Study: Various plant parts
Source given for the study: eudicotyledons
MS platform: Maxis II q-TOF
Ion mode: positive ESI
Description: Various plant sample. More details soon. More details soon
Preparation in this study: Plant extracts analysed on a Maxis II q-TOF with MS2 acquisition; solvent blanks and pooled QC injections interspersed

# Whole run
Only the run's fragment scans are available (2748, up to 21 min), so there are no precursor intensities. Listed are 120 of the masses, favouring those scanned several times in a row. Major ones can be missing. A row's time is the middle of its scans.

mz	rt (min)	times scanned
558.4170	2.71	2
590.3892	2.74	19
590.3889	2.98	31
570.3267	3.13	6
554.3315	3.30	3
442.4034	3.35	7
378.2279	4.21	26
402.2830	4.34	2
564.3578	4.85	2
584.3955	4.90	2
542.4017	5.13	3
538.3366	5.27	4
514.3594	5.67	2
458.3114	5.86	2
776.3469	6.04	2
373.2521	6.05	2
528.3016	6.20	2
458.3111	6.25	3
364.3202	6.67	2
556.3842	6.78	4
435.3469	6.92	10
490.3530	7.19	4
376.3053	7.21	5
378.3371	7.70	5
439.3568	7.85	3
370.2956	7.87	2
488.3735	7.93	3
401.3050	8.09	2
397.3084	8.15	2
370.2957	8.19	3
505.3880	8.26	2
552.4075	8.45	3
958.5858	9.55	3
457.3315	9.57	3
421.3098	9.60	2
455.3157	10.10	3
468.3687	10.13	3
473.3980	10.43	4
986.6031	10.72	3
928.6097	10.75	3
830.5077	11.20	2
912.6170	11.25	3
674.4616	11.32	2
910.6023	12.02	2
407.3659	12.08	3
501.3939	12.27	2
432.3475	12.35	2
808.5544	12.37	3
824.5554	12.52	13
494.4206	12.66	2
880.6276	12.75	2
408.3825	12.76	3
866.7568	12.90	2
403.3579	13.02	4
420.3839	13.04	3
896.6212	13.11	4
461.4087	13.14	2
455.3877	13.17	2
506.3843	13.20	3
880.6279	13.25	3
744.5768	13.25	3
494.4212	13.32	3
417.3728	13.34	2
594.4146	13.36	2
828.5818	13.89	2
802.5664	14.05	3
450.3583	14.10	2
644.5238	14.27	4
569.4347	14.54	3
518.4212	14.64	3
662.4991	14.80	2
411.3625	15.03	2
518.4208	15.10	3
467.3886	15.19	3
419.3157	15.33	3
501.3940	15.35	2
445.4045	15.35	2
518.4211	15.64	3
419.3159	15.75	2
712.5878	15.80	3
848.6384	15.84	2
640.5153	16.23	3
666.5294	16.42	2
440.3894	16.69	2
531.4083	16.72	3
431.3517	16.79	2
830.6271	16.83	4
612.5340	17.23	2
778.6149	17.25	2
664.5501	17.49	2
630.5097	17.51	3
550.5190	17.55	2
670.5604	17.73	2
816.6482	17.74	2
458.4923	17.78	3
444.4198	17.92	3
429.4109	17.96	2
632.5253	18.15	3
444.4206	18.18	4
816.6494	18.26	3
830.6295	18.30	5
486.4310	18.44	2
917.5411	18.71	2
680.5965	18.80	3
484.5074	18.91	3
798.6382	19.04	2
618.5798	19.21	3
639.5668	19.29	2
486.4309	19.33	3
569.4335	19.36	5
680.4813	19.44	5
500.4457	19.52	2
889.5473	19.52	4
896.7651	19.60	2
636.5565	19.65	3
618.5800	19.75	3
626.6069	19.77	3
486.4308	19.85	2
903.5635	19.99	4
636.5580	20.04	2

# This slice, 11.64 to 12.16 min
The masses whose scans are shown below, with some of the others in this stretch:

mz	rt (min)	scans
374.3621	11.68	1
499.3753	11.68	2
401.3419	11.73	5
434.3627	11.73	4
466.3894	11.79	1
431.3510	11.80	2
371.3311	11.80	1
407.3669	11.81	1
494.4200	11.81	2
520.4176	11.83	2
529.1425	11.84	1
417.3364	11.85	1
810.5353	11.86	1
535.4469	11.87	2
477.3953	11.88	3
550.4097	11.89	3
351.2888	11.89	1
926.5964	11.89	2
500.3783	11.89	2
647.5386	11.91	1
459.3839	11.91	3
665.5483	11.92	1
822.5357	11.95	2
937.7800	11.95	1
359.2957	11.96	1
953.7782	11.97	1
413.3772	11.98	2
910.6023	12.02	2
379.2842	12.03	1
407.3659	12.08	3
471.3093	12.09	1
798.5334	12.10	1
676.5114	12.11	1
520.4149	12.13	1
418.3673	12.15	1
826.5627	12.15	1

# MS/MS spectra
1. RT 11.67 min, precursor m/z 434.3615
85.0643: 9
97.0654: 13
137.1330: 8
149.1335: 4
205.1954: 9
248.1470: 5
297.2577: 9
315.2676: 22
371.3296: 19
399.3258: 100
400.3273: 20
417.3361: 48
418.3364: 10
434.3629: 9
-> Composition C27H48NO3+; not identified further. Estimated probability 1.00.
Assigned peaks:
- 85.0643 C5H9O+
- 97.0654 C6H9O+
- 137.1330 C10H17+
- 205.1954 C15H25+
- 315.2676 C22H35O+
- 371.3296 C26H43O+
- 399.3258 C27H43O2+
- 417.3361 C27H45O3+
- 434.3629 precursor

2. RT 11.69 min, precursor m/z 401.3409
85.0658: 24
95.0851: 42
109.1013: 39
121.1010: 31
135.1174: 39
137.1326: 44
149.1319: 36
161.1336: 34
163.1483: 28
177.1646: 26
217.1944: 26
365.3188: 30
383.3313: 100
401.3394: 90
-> Composition C27H45O2+; not identified further. Estimated probability 0.99.
Assigned peaks:
- 95.0851 C7H11+
- 109.1013 C8H13+
- 137.1326 C10H17+
- 177.1646 C13H21+
- 217.1944 C16H25+
- 365.3188 C27H41+
- 383.3313 C27H43O+
- 401.3394 precursor

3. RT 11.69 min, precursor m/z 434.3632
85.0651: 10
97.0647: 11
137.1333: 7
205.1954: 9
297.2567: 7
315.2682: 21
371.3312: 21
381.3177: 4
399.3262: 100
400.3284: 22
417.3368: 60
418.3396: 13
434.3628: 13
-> Composition C27H48NO3+; not identified further. Estimated probability 1.00.
Assigned peaks:
- 85.0651 C5H9O+
- 97.0647 C6H9O+
- 137.1333 C10H17+
- 205.1954 C15H25+
- 315.2682 C22H35O+
- 371.3312 C26H43O+
- 399.3262 C27H43O2+
- 417.3368 C27H45O3+
- 434.3628 precursor

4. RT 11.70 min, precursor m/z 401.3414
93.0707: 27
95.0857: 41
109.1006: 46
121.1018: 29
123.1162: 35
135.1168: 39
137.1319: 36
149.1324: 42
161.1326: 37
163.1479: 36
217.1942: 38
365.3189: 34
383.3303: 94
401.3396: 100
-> Composition C27H45O2+; not identified further. Estimated probability 0.99.
Assigned peaks:
- 93.0707 C7H9+
- 95.0857 C7H11+
- 109.1006 C8H13+
- 137.1319 C10H17+
- 217.1942 C16H25+
- 365.3189 C27H41+
- 383.3303 C27H43O+
- 401.3396 precursor

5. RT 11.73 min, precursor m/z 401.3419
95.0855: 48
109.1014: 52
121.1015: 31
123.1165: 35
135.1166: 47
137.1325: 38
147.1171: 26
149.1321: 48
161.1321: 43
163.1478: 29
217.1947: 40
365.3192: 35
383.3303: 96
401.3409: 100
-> Composition C27H45O2+; not identified further. Estimated probability 0.99.
Assigned peaks:
- 95.0855 C7H11+
- 109.1014 C8H13+
- 137.1325 C10H17+
- 217.1947 C16H25+
- 365.3192 C27H41+
- 383.3303 C27H43O+
- 401.3409 precursor

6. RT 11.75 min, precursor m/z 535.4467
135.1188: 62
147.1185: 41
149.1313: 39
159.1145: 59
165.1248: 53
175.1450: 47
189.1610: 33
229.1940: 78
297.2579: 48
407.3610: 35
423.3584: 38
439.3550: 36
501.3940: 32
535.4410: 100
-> Not annotated.

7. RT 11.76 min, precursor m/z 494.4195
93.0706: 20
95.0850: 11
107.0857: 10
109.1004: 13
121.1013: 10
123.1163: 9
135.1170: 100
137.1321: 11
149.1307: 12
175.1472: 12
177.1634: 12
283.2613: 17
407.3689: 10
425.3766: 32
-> C30H56NO4+; most likely C30H52O4 as [M+NH4]+. No structure assigned. Estimated probability 0.76.
Assigned peaks:
- 93.0706 C7H9+
- 95.0850 C7H11+
- 107.0857 C8H11+
- 109.1004 C8H13+
- 137.1321 C10H17+
- 177.1634 C13H21+

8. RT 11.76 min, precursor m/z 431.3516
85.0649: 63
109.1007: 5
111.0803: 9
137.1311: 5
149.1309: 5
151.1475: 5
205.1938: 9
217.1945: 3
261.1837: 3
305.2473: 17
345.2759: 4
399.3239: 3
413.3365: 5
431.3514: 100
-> Composition C28H47O3+; not identified further. Estimated probability 0.98.
Assigned peaks:
- 85.0649 C5H9O+
- 109.1007 C8H13+
- 111.0803 C7H11O+
- 151.1475 C11H19+
- 217.1945 C16H25+
- 261.1837 C17H25O2+
- 305.2473 C20H33O2+
- 399.3239 C27H43O2+
- 431.3514 precursor

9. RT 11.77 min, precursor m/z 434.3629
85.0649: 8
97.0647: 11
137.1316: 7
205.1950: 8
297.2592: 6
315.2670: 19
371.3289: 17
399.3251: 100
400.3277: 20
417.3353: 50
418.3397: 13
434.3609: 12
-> C27H48NO3+; most likely C27H44O3 as [M+NH4]+. No structure assigned. Estimated probability 0.96.
Assigned peaks:
- 85.0649 C5H9O+
- 97.0647 C6H9O+
- 137.1316 C10H17+
- 205.1950 C15H25+
- 315.2670 C22H35O+
- 399.3251 C27H43O2+
- 417.3353 C27H45O3+
- 434.3609 precursor

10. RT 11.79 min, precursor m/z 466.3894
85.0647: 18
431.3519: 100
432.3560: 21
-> Composition C28H52NO4+; not identified further. Estimated probability 0.90.
Chance of each structure for C28H48O4 [M+NH4]+:
- CC(C)CCCC(C)C1CCC2C(CC(=O)O)C(C3(C)CCC(O)CC3=O)CCC2(C)C1: 28%
- not listed: 72%
Assigned peaks:
- 85.0647 C5H9O+
- 431.3519 C28H47O3+

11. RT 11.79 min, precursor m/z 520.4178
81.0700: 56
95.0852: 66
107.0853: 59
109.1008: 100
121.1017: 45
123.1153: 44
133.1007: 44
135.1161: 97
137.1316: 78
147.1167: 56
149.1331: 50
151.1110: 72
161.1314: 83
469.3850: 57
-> Low-mass fragments fit 109.1008 C8H13+, 107.0853 C8H11+, 95.0852 C7H11+, 81.0700 C6H9+.

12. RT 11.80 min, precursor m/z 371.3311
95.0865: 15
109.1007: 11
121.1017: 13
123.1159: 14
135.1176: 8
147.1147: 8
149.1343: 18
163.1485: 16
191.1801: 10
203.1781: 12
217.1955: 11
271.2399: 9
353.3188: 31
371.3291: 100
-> C26H43O+; most likely C26H42O as [M+H]+. No structure assigned. Estimated probability 0.78.
Assigned peaks:
- 95.0865 C7H11+
- 109.1007 C8H13+
- 191.1801 C14H23+
- 217.1955 C16H25+
- 353.3188 C26H41+
- 371.3291 precursor

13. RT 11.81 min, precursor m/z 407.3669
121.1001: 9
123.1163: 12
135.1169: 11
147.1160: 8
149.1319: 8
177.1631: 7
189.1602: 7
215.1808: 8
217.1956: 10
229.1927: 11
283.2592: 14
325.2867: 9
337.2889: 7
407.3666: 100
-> Tentative composition C30H47+. Estimated probability 0.69.
Assigned peaks:
- 177.1631 C13H21+
- 217.1956 C16H25+
- 337.2889 C25H37+
- 407.3666 precursor

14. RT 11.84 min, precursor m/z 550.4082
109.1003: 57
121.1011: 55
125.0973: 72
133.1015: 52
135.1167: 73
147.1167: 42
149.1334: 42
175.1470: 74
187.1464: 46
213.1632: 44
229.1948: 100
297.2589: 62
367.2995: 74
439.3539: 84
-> Composition C32H56NO6+; not identified further. Estimated probability 0.99. Class: Prenol lipids.
Assigned peaks:
- 109.1003 C8H13+
- 213.1632 C16H21+
- 229.1948 C17H25+
- 297.2589 C22H33+

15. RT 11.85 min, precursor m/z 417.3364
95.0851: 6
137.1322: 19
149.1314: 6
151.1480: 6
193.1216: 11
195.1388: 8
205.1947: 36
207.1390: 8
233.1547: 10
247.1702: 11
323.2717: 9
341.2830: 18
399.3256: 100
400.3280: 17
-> Composition C27H45O3+; not identified further. Estimated probability 0.99.
Assigned peaks:
- 95.0851 C7H11+
- 137.1322 C10H17+
- 151.1480 C11H19+
- 193.1216 C12H17O2+
- 195.1388 C12H19O2+
- 205.1947 C15H25+
- 247.1702 C16H23O2+
- 341.2830 C24H37O+
- 399.3256 C27H43O2+

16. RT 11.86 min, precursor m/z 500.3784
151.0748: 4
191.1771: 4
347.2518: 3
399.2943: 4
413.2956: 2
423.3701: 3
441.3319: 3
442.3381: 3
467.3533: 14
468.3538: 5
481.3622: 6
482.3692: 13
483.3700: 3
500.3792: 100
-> Mass differences fit H2O to 482.3692.

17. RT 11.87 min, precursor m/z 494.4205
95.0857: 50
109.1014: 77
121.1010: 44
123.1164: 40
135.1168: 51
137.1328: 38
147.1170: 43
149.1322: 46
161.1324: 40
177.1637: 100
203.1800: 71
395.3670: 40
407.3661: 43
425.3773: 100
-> C30H56NO4+; most likely C30H52O4 as [M+NH4]+. No structure assigned. Estimated probability 0.77.
Assigned peaks:
- 95.0857 C7H11+
- 109.1014 C8H13+
- 137.1328 C10H17+
- 177.1637 C13H21+
- 395.3670 C29H47+

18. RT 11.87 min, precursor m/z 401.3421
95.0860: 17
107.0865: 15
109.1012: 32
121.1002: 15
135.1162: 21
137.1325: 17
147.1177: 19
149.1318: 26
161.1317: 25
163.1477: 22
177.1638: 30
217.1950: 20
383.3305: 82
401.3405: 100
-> C27H45O2+; most likely C27H44O2 as [M+H]+. No structure assigned. Estimated probability 0.72.
Assigned peaks:
- 95.0860 C7H11+
- 109.1012 C8H13+
- 137.1325 C10H17+
- 177.1638 C13H21+
- 217.1950 C16H25+
- 383.3305 C27H43O+
- 401.3405 precursor

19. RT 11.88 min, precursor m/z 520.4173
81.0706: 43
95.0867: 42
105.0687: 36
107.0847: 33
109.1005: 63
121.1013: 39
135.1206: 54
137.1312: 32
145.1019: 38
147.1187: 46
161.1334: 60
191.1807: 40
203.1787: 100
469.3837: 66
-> Low-mass fragments fit 109.1005 C8H13+.

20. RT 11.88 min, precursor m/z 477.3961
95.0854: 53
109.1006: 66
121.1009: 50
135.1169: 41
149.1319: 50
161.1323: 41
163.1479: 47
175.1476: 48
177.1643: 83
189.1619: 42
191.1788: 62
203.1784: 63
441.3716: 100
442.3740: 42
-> Elutes with scan 7, and the two masses fit one molecule, C30H52O4, as [M+NH4]+ there and [M+H]+ here. Without that clue: Low-mass fragments fit 109.1006 C8H13+, 95.0854 C7H11+.

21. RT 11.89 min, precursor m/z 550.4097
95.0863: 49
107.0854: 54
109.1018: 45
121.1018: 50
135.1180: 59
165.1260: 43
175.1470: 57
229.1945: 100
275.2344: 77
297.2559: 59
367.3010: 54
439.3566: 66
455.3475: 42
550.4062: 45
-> C32H56NO6+; most likely C32H52O6 as [M+NH4]+. No structure assigned. Estimated probability 0.93. Class: Prenol lipids.
Assigned peaks:
- 95.0863 C7H11+
- 107.0854 C8H11+
- 109.1018 C8H13+
- 229.1945 C17H25+
- 439.3566 C30H47O2+
- 550.4062 precursor

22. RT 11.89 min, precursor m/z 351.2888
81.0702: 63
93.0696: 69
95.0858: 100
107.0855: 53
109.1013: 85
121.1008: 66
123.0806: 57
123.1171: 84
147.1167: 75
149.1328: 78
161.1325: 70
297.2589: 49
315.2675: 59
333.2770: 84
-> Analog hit: Lithocholic acid | CC(CCC(=O)O)C1CCC2C3CCC4CC(O)CCC4(C)C3CCC12C | [M+H]+ | delta -26.0157 | -C2H2. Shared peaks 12, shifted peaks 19. Formula C22H38O3, [M+H]+. Treat the relationship as a lead only.
Assigned peaks:
- 81.0702 C6H9+
- 93.0696 C7H9+
- 95.0858 C7H11+
- 107.0855 C8H11+
- 109.1013 C8H13+
- 297.2589 C22H33+
- 315.2675 C22H35O+

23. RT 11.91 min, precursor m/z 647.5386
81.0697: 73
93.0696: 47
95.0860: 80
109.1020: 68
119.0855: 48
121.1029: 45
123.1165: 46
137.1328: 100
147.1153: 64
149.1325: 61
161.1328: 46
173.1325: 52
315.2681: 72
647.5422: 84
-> Formula candidates: C44H71O3+, score 0.84. If right, neutral C44H70O3, [M+H]+. Under C44H71O3+: peaks explained: 315.2681 C22H35O+, 173.1325 C13H17+, 137.1328 C10H17+, 119.0855 C9H11+, 109.1020 C8H13+, 95.0860 C7H11+, 93.0696 C7H9+, 81.0697 C6H9+.

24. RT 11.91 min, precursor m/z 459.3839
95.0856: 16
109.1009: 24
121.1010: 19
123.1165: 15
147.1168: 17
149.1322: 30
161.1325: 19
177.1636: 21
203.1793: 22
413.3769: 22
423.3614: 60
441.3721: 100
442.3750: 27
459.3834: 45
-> Composition C30H51O3+; not identified further. Estimated probability 1.00.
Assigned peaks:
- 95.0856 C7H11+
- 109.1009 C8H13+
- 177.1636 C13H21+
- 413.3769 C29H49O+
- 423.3614 C30H47O+
- 441.3721 C30H49O2+
- 459.3834 precursor

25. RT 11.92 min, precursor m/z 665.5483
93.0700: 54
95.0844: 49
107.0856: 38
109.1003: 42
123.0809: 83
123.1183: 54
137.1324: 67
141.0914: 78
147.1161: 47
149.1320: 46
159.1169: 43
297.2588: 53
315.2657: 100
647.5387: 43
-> Tentative composition C44H73O4+. Estimated probability 0.58.
Assigned peaks:
- 93.0700 C7H9+
- 107.0856 C8H11+
- 109.1003 C8H13+
- 123.0809 C8H11O+
- 137.1324 C10H17+
- 141.0914 C8H13O2+
- 297.2588 C22H33+
- 647.5387 C44H71O3+

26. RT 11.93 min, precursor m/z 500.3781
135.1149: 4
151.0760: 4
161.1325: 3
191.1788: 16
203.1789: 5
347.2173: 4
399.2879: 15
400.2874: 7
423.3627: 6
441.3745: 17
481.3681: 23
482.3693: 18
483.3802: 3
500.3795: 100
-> Mass differences fit H2O to 482.3693. Low-mass fragments fit 151.0760 C9H11O2+.

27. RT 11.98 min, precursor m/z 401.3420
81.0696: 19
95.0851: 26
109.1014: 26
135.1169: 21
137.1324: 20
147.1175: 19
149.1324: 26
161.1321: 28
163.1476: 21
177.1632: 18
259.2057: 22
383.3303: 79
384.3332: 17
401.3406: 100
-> Composition C27H45O2+; not identified further. Estimated probability 0.99.
Assigned peaks:
- 81.0696 C6H9+
- 95.0851 C7H11+
- 109.1014 C8H13+
- 137.1324 C10H17+
- 177.1632 C13H21+
- 259.2057 C18H27O+
- 383.3303 C27H43O+
- 401.3406 precursor

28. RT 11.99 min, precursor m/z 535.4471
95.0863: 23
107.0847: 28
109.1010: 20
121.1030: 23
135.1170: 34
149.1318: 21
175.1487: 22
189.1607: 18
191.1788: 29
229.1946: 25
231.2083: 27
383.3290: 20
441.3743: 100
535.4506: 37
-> Low-mass fragments fit 109.1010 C8H13+. Formula candidates: C32H59N2O4+, score 0.35.

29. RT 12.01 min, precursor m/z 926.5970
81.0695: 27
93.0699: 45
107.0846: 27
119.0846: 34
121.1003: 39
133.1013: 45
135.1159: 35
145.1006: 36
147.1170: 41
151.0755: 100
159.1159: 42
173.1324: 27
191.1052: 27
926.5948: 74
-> Low-mass fragments fit 173.1324 C13H17+, 145.1006 C11H13+, 93.0699 C7H9+, 81.0695 C6H9+.

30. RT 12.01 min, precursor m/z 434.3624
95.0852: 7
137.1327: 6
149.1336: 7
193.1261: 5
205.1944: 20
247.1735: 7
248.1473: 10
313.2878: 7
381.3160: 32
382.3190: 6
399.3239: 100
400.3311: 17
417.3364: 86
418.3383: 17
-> Composition C27H48NO3+; not identified further. Estimated probability 1.00.
Assigned peaks:
- 95.0852 C7H11+
- 137.1327 C10H17+
- 205.1944 C15H25+
- 313.2878 C23H37+
- 381.3160 C27H41O+
- 399.3239 C27H43O2+
- 417.3364 C27H45O3+

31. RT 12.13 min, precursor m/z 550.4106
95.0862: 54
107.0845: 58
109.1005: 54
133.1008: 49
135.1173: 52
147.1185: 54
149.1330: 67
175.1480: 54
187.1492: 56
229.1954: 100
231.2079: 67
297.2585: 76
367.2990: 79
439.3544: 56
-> C32H56NO6+; most likely C32H52O6 as [M+NH4]+. No structure assigned. Estimated probability 0.95. Class: Prenol lipids.
Assigned peaks:
- 95.0862 C7H11+
- 107.0845 C8H11+
- 109.1005 C8H13+
- 229.1954 C17H25+
- 297.2585 C22H33+

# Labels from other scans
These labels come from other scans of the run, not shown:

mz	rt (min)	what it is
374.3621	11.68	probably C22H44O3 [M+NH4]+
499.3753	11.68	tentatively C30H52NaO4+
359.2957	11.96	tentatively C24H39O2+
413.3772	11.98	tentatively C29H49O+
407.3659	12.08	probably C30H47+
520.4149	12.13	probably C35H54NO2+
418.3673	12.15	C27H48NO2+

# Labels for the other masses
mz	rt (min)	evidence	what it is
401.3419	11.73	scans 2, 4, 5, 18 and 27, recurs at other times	probably C27H44O2 [M+H]+ (perhaps background, or a peak's tail)
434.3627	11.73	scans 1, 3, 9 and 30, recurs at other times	probably C27H44O3 [M+NH4]+ (perhaps background, or a peak's tail)
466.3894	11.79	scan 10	C28H52NO4+
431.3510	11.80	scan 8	C28H47O3+
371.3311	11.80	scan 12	probably C26H42O [M+H]+
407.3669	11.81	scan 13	tentatively C30H47+
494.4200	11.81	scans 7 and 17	probably C30H52O4 [M+NH4]+
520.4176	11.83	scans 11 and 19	not assigned
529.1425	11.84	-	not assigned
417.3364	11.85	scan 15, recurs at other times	C27H45O3+ (perhaps background, or a peak's tail)
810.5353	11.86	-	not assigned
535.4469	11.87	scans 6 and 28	not assigned
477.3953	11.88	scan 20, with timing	probably [M+H]+ of the molecule that gives 494.4200 (C30H52O4)
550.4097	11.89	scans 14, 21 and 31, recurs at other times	probably C32H52O6 [M+NH4]+ (perhaps background, or a peak's tail)
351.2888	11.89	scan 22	probably C22H38O3 [M+H]+
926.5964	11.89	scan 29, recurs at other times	not assigned (perhaps background, or a peak's tail)
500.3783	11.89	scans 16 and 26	not assigned
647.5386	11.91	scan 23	not assigned
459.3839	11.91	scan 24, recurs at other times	C30H51O3+ (perhaps background, or a peak's tail)
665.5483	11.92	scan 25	tentatively C44H73O4+
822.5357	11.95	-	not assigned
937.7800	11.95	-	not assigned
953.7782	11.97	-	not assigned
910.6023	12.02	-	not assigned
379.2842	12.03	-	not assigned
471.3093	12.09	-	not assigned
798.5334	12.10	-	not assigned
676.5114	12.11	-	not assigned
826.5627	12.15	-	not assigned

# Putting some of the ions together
- At 11.81 min, 2 masses probably come from one molecule, C30H52O4: 494.4200 [M+NH4]+ and 477.3953 [M+H]+.